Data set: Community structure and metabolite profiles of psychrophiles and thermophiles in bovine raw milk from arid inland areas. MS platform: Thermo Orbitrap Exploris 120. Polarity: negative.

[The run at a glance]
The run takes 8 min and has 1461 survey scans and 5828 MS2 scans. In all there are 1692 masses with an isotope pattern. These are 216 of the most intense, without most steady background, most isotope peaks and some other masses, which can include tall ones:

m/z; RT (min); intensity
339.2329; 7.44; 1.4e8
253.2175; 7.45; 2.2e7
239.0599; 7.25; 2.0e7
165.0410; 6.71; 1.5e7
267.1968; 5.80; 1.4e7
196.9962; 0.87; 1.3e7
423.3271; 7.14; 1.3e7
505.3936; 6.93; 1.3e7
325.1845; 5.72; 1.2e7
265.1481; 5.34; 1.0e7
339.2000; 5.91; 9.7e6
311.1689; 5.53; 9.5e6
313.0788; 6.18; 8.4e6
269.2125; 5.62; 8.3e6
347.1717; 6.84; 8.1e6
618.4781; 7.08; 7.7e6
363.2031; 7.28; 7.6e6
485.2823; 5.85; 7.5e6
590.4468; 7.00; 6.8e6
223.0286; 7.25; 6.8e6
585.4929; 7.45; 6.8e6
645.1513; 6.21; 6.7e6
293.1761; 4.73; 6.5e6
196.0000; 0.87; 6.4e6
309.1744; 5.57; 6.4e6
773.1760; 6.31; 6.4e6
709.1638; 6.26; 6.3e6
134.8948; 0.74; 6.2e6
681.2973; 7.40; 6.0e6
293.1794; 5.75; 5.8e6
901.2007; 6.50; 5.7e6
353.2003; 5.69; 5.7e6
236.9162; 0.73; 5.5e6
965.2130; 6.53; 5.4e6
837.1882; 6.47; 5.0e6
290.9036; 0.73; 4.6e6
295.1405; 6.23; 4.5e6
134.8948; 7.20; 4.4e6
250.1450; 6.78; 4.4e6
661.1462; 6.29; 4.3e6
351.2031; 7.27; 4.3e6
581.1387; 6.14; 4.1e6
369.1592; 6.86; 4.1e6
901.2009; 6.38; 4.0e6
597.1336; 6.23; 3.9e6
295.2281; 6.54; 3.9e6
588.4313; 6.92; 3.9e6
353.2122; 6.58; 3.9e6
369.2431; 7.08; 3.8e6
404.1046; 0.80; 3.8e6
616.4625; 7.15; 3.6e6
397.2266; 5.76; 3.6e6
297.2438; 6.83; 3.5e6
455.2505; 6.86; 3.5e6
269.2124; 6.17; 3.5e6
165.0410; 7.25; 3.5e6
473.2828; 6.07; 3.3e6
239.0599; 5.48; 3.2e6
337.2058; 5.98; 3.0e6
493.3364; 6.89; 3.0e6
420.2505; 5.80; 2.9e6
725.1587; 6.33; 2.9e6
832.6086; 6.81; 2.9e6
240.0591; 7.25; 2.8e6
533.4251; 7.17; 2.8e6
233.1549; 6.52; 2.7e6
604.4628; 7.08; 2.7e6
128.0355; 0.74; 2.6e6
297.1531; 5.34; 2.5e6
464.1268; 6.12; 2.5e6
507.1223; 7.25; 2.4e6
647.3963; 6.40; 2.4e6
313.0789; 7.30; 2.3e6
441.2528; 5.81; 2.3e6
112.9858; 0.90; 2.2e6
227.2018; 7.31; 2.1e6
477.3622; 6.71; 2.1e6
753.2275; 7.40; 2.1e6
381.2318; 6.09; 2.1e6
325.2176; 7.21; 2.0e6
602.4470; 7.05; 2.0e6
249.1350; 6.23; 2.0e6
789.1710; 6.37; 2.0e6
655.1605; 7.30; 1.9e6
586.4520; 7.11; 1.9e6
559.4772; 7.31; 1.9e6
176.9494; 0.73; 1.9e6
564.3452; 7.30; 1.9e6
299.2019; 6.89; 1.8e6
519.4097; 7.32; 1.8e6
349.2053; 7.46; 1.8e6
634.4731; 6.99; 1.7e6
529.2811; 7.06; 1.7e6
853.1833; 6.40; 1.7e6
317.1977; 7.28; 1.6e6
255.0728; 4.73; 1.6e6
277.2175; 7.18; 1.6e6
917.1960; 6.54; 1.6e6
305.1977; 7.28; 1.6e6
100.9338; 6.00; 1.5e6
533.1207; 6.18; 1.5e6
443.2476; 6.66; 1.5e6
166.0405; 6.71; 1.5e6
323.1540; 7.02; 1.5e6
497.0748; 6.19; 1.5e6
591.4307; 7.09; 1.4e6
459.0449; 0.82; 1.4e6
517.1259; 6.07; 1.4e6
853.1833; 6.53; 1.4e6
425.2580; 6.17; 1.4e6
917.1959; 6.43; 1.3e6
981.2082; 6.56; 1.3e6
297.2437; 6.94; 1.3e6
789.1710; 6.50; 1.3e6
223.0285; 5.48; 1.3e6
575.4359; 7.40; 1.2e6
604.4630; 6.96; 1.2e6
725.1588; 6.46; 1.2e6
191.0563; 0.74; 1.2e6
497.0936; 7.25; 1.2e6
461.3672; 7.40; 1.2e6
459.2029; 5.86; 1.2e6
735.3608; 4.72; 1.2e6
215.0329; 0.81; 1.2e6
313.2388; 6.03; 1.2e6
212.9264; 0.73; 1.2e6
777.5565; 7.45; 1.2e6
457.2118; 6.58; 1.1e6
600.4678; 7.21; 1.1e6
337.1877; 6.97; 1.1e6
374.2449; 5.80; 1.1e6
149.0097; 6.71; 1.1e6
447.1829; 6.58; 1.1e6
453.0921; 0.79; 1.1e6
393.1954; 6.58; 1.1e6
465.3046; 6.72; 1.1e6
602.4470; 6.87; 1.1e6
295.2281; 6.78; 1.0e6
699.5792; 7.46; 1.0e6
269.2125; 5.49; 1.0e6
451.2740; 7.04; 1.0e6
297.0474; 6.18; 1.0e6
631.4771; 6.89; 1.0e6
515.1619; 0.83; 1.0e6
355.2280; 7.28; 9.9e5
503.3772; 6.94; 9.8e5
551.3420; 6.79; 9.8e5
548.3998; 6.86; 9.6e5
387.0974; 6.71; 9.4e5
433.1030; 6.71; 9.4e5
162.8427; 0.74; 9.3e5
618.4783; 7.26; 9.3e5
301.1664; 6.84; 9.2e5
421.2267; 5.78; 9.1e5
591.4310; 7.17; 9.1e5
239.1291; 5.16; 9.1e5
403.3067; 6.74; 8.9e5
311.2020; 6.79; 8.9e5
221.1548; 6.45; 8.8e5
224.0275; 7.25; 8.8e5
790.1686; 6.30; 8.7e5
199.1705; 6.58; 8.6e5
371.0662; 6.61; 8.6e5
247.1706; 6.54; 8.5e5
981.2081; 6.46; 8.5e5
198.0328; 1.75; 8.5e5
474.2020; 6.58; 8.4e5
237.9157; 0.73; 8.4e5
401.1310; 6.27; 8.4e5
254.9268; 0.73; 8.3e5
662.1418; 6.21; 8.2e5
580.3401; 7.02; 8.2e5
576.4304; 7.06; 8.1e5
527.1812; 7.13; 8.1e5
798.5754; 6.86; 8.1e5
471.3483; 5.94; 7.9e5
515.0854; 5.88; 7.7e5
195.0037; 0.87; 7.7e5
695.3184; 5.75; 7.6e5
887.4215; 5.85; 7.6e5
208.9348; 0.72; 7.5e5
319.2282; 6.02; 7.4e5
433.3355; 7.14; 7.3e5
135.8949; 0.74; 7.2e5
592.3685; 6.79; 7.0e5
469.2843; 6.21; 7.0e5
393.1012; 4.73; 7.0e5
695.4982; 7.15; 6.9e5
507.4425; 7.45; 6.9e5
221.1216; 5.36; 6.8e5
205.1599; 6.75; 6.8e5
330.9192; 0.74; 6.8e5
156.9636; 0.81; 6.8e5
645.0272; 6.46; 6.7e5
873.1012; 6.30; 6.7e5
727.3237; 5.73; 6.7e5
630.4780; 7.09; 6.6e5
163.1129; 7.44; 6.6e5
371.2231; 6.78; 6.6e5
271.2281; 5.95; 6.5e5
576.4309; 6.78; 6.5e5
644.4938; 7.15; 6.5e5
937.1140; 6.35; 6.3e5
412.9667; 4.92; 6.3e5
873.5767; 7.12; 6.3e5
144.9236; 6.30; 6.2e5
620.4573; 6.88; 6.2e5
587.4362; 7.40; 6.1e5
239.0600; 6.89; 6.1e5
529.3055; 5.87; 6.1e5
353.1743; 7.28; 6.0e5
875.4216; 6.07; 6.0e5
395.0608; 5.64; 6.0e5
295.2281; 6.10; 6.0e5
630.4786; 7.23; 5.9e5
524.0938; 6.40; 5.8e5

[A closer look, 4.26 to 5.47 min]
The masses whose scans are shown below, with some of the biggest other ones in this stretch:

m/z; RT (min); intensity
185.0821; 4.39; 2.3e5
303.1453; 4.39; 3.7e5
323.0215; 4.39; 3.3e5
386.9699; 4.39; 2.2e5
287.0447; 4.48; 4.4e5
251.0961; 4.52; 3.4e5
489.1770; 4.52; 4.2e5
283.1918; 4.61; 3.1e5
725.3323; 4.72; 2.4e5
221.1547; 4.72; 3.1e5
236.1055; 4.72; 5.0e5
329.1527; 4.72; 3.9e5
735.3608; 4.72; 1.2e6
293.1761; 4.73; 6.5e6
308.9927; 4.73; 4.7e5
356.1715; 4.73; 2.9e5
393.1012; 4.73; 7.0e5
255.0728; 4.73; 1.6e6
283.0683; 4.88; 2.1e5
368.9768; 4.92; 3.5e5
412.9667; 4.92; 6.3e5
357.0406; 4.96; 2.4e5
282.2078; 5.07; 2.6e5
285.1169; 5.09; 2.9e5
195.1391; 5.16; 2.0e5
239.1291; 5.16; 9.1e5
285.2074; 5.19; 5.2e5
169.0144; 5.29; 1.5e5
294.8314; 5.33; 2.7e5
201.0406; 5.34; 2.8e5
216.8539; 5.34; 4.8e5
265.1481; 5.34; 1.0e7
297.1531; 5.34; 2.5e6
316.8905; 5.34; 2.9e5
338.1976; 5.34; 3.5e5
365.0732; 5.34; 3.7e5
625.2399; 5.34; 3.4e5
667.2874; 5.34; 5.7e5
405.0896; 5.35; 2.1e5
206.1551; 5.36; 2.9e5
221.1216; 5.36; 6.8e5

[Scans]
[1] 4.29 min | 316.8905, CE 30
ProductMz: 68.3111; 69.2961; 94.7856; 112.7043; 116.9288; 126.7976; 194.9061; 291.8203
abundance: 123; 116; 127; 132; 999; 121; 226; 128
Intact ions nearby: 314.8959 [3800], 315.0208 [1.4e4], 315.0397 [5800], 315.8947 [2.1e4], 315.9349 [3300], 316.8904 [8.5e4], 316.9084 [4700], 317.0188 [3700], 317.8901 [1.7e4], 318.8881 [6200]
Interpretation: Reads as inorganic or metal-containing ion. This scan alone may not settle the call.

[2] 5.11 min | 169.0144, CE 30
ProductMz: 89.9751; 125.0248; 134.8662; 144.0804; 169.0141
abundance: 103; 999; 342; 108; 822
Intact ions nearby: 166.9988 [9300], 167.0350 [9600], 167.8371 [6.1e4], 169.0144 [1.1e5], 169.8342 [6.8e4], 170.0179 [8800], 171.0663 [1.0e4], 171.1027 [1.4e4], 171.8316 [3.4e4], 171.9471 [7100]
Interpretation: Likely formula C7H6O5 ([M-H]-, ion C7H5O5-).
Peak assignments: 125.0248 = C6H5O3- (loss of CO2) | 169.0141 = precursor
Possible structures for C7H6O5 [M-H]- (probability): Gallic acid, O=C(O)c1cc(O)c(O)c(O)c1, p=37% | Phloroglucinol carboxylic acid, O=C(O)c1c(O)cc(O)cc1O, p=14% | 5-hydroxy-2-methyl-4-oxopyran-3-carboxylic acid, Cc1occ(O)c(=O)c1C(=O)O, p=4% | something else, p=45%

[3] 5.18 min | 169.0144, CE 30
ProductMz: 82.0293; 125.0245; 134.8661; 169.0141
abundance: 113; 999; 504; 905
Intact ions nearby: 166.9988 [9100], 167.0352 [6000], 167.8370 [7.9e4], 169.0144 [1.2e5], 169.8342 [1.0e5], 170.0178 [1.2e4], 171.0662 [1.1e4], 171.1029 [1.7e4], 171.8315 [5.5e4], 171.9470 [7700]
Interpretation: Likely formula C7H6O5 ([M-H]-, ion C7H5O5-).
Peak assignments: 125.0245 = C6H5O3- (loss of CO2) | 169.0141 = precursor

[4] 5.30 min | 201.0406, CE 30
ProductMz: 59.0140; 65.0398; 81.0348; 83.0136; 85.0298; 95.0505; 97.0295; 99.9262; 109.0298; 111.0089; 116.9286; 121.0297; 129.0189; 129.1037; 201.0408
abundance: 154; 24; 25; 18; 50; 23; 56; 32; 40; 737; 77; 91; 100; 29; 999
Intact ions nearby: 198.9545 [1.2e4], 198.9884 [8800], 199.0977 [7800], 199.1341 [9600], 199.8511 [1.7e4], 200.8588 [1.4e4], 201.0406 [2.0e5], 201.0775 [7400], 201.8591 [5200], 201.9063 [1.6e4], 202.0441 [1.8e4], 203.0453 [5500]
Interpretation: The ion is C8H9O6-.
Peak assignments: 59.0140 = C2H3O2- | 85.0298 = C4H5O2- | 97.0295 = C5H5O2- | 109.0298 = C6H5O2- (loss of C2H4O4) | 111.0089 = C5H3O3- (loss of C3H6O3) | 121.0297 = C7H5O2- (loss of CH4O4) | 129.0189 = C5H5O4- (loss of C3H4O2) | 201.0408 = precursor

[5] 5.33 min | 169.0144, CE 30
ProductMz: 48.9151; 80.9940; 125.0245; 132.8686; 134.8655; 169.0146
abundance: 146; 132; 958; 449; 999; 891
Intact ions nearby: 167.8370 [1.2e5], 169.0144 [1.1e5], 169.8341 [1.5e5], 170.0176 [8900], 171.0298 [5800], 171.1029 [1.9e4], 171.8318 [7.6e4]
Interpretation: Tentatively Gallic acid, O=C(O)c1cc(O)c(O)c(O)c1 (C7H6O5, [M-H]-).

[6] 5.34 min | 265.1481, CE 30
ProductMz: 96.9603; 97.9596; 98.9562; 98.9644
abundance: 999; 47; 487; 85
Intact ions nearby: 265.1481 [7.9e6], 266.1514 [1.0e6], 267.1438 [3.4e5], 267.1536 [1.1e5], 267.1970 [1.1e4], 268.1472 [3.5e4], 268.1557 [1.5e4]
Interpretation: Tentatively Dodecyl sulfate, CCCCCCCCCCCCOS(=O)(=O)O or a related isomer (C12H26O4S, [M-H]-). Class: Organic sulfuric acids and derivatives.
Peak assignments: 96.9603 = HO4S-

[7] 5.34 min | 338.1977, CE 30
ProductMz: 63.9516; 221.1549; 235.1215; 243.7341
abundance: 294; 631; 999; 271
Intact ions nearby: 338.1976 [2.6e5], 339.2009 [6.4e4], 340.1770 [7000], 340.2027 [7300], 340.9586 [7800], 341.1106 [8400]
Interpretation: Ion formula probably C18H28NO5-.
Peak assignments: 221.1549 = C14H21O2- | 235.1215 = C13H17NO3-•

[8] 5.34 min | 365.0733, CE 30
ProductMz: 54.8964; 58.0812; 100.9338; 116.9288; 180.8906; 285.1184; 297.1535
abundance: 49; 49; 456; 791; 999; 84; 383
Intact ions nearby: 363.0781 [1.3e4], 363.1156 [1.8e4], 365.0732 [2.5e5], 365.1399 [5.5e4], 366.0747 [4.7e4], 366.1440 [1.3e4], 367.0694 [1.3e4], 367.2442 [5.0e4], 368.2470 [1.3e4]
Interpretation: Reads as inorganic or metal-containing ion.

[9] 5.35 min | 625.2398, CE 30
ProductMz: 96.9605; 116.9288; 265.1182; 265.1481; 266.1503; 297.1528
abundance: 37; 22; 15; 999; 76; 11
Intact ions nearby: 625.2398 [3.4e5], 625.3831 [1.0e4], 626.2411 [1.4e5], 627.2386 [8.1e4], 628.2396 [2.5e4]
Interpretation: Ranked ion formulas (unconfirmed): C24H41N4O13S- 0.11. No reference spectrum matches.

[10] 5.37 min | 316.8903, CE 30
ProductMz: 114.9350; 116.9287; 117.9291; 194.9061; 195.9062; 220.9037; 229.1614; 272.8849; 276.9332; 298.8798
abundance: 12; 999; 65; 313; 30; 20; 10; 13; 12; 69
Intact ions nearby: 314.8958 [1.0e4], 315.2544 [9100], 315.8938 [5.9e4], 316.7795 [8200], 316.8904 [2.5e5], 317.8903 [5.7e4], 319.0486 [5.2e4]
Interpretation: Reads as inorganic or metal-containing ion.

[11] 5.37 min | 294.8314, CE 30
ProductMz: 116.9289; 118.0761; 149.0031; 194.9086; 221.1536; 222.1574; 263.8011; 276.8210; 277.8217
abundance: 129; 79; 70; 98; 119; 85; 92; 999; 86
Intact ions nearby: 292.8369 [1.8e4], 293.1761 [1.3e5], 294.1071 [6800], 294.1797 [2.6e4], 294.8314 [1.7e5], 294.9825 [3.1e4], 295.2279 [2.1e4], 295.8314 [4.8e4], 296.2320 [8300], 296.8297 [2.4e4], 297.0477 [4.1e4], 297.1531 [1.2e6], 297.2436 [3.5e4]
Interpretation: Reads as inorganic or metal-containing ion.

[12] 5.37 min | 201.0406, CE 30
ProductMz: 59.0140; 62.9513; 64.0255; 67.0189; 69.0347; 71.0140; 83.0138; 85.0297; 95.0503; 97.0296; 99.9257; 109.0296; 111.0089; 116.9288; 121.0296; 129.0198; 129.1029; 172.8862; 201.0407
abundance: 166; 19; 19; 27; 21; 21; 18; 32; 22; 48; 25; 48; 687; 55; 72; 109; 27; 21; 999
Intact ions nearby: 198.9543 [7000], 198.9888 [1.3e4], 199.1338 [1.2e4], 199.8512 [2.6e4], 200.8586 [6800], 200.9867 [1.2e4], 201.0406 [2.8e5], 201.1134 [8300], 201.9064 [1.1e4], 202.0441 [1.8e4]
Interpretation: The ion is C8H9O6-.
Peak assignments: 59.0140 = C2H3O2- | 85.0297 = C4H5O2- | 97.0296 = C5H5O2- | 109.0296 = C6H5O2- (loss of C2H4O4) | 111.0089 = C5H3O3- (loss of C3H6O3) | 121.0296 = C7H5O2- (loss of CH4O4) | 129.0198 = C5H5O4- (loss of C3H4O2) | 201.0407 = precursor

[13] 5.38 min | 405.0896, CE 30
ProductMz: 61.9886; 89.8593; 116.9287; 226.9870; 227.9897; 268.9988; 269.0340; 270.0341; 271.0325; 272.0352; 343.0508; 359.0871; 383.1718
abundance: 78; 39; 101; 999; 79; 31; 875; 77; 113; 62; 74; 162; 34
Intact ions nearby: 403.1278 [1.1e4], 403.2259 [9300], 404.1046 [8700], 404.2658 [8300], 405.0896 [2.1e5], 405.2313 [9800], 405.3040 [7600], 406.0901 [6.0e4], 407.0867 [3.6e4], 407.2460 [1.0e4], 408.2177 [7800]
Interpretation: Ranked ion formulas (unconfirmed): C19H15F2N2O6- 0.09. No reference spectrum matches.

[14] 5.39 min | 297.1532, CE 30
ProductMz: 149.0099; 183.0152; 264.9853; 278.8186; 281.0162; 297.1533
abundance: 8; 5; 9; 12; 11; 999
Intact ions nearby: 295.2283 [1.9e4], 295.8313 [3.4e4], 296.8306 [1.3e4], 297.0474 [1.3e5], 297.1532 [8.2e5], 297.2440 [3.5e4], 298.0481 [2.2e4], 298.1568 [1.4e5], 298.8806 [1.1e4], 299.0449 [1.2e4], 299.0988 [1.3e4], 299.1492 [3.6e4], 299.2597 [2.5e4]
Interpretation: Ion formula probably C16H25O3S-. This scan alone may not settle the call.

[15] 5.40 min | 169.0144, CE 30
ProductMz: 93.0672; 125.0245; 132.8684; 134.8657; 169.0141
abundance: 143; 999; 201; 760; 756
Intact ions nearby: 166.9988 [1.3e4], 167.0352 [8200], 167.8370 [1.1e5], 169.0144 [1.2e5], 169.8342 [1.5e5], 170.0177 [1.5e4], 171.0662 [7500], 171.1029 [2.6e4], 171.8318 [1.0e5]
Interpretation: Tentatively Gallic acid, O=C(O)c1cc(O)c(O)c(O)c1 (C7H6O5, [M-H]-).

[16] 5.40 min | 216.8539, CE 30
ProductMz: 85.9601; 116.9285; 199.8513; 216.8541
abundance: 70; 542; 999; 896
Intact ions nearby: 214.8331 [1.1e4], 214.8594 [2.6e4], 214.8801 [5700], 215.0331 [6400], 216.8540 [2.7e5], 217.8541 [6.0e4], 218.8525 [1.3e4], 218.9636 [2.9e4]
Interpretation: Reads as inorganic or metal-containing ion. This scan alone may not settle the call.

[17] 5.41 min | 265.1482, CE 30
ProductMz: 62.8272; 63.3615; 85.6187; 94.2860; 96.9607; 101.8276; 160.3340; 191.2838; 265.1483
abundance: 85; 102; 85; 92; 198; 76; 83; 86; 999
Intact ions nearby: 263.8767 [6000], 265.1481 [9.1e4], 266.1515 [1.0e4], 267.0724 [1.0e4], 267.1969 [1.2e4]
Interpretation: The ion is C12H25O4S-. This scan alone may not settle the call.

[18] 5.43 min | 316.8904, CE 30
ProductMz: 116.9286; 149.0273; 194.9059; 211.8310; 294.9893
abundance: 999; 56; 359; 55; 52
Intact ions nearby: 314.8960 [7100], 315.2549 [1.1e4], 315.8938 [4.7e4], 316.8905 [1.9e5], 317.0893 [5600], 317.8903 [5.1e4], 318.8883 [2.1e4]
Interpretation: Reads as inorganic or metal-containing ion.

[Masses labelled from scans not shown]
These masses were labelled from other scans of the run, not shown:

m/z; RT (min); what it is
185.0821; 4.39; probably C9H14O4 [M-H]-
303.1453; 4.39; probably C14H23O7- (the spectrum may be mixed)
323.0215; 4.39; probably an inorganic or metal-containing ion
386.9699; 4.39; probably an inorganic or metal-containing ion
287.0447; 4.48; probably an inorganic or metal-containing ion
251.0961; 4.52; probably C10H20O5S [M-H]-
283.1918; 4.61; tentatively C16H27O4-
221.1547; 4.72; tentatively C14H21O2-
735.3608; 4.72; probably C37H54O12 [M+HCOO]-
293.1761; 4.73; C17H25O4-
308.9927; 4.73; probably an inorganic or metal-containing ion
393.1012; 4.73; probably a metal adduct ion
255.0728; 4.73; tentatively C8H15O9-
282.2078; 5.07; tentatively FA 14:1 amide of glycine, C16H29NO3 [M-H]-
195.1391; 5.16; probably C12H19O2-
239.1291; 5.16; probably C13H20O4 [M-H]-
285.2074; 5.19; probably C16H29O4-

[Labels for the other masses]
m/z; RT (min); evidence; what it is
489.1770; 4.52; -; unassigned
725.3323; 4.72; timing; probably [M+Cl]- of the molecule that gives 735.3608 (C37H54O12)
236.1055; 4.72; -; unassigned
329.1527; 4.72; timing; probably [M+Cl]- of the molecule that gives 293.1761 (C17H26O4)
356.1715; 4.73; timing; probably [M+NO3]- of the molecule that gives 293.1761 (C17H26O4)
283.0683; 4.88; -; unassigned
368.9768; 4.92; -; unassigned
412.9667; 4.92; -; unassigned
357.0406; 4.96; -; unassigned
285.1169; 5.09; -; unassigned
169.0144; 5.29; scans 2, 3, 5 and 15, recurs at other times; tentatively Gallic acid, C7H6O5 [M-H]- (perhaps background, or a peak's tail)
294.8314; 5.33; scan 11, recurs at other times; probably an inorganic or metal-containing ion (perhaps background, or a peak's tail)
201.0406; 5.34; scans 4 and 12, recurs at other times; C8H9O6- (perhaps background, or a peak's tail)
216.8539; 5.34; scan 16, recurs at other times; probably an inorganic or metal-containing ion (perhaps background, or a peak's tail)
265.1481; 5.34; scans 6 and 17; tentatively Dodecyl sulfate or an isomer, C12H26O4S [M-H]-, usually a lab contaminant
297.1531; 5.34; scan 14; tentatively C16H25O3S-
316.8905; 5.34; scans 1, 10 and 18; probably an inorganic or metal-containing ion
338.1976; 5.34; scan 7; tentatively C18H28NO5-
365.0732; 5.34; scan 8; probably an inorganic or metal-containing ion
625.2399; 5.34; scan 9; unassigned
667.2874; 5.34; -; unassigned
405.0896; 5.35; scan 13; unassigned
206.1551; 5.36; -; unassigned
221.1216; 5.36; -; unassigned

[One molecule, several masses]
- At 4.72 min, 2 masses probably come from one molecule, C37H54O12: 735.3608 [M+HCOO]- and 725.3323 [M+Cl]-.
- At 4.73 min, 3 masses probably come from one molecule, C17H26O4: 293.1761 [M-H]-, 329.1527 [M+Cl]- and 356.1715 [M+NO3]-.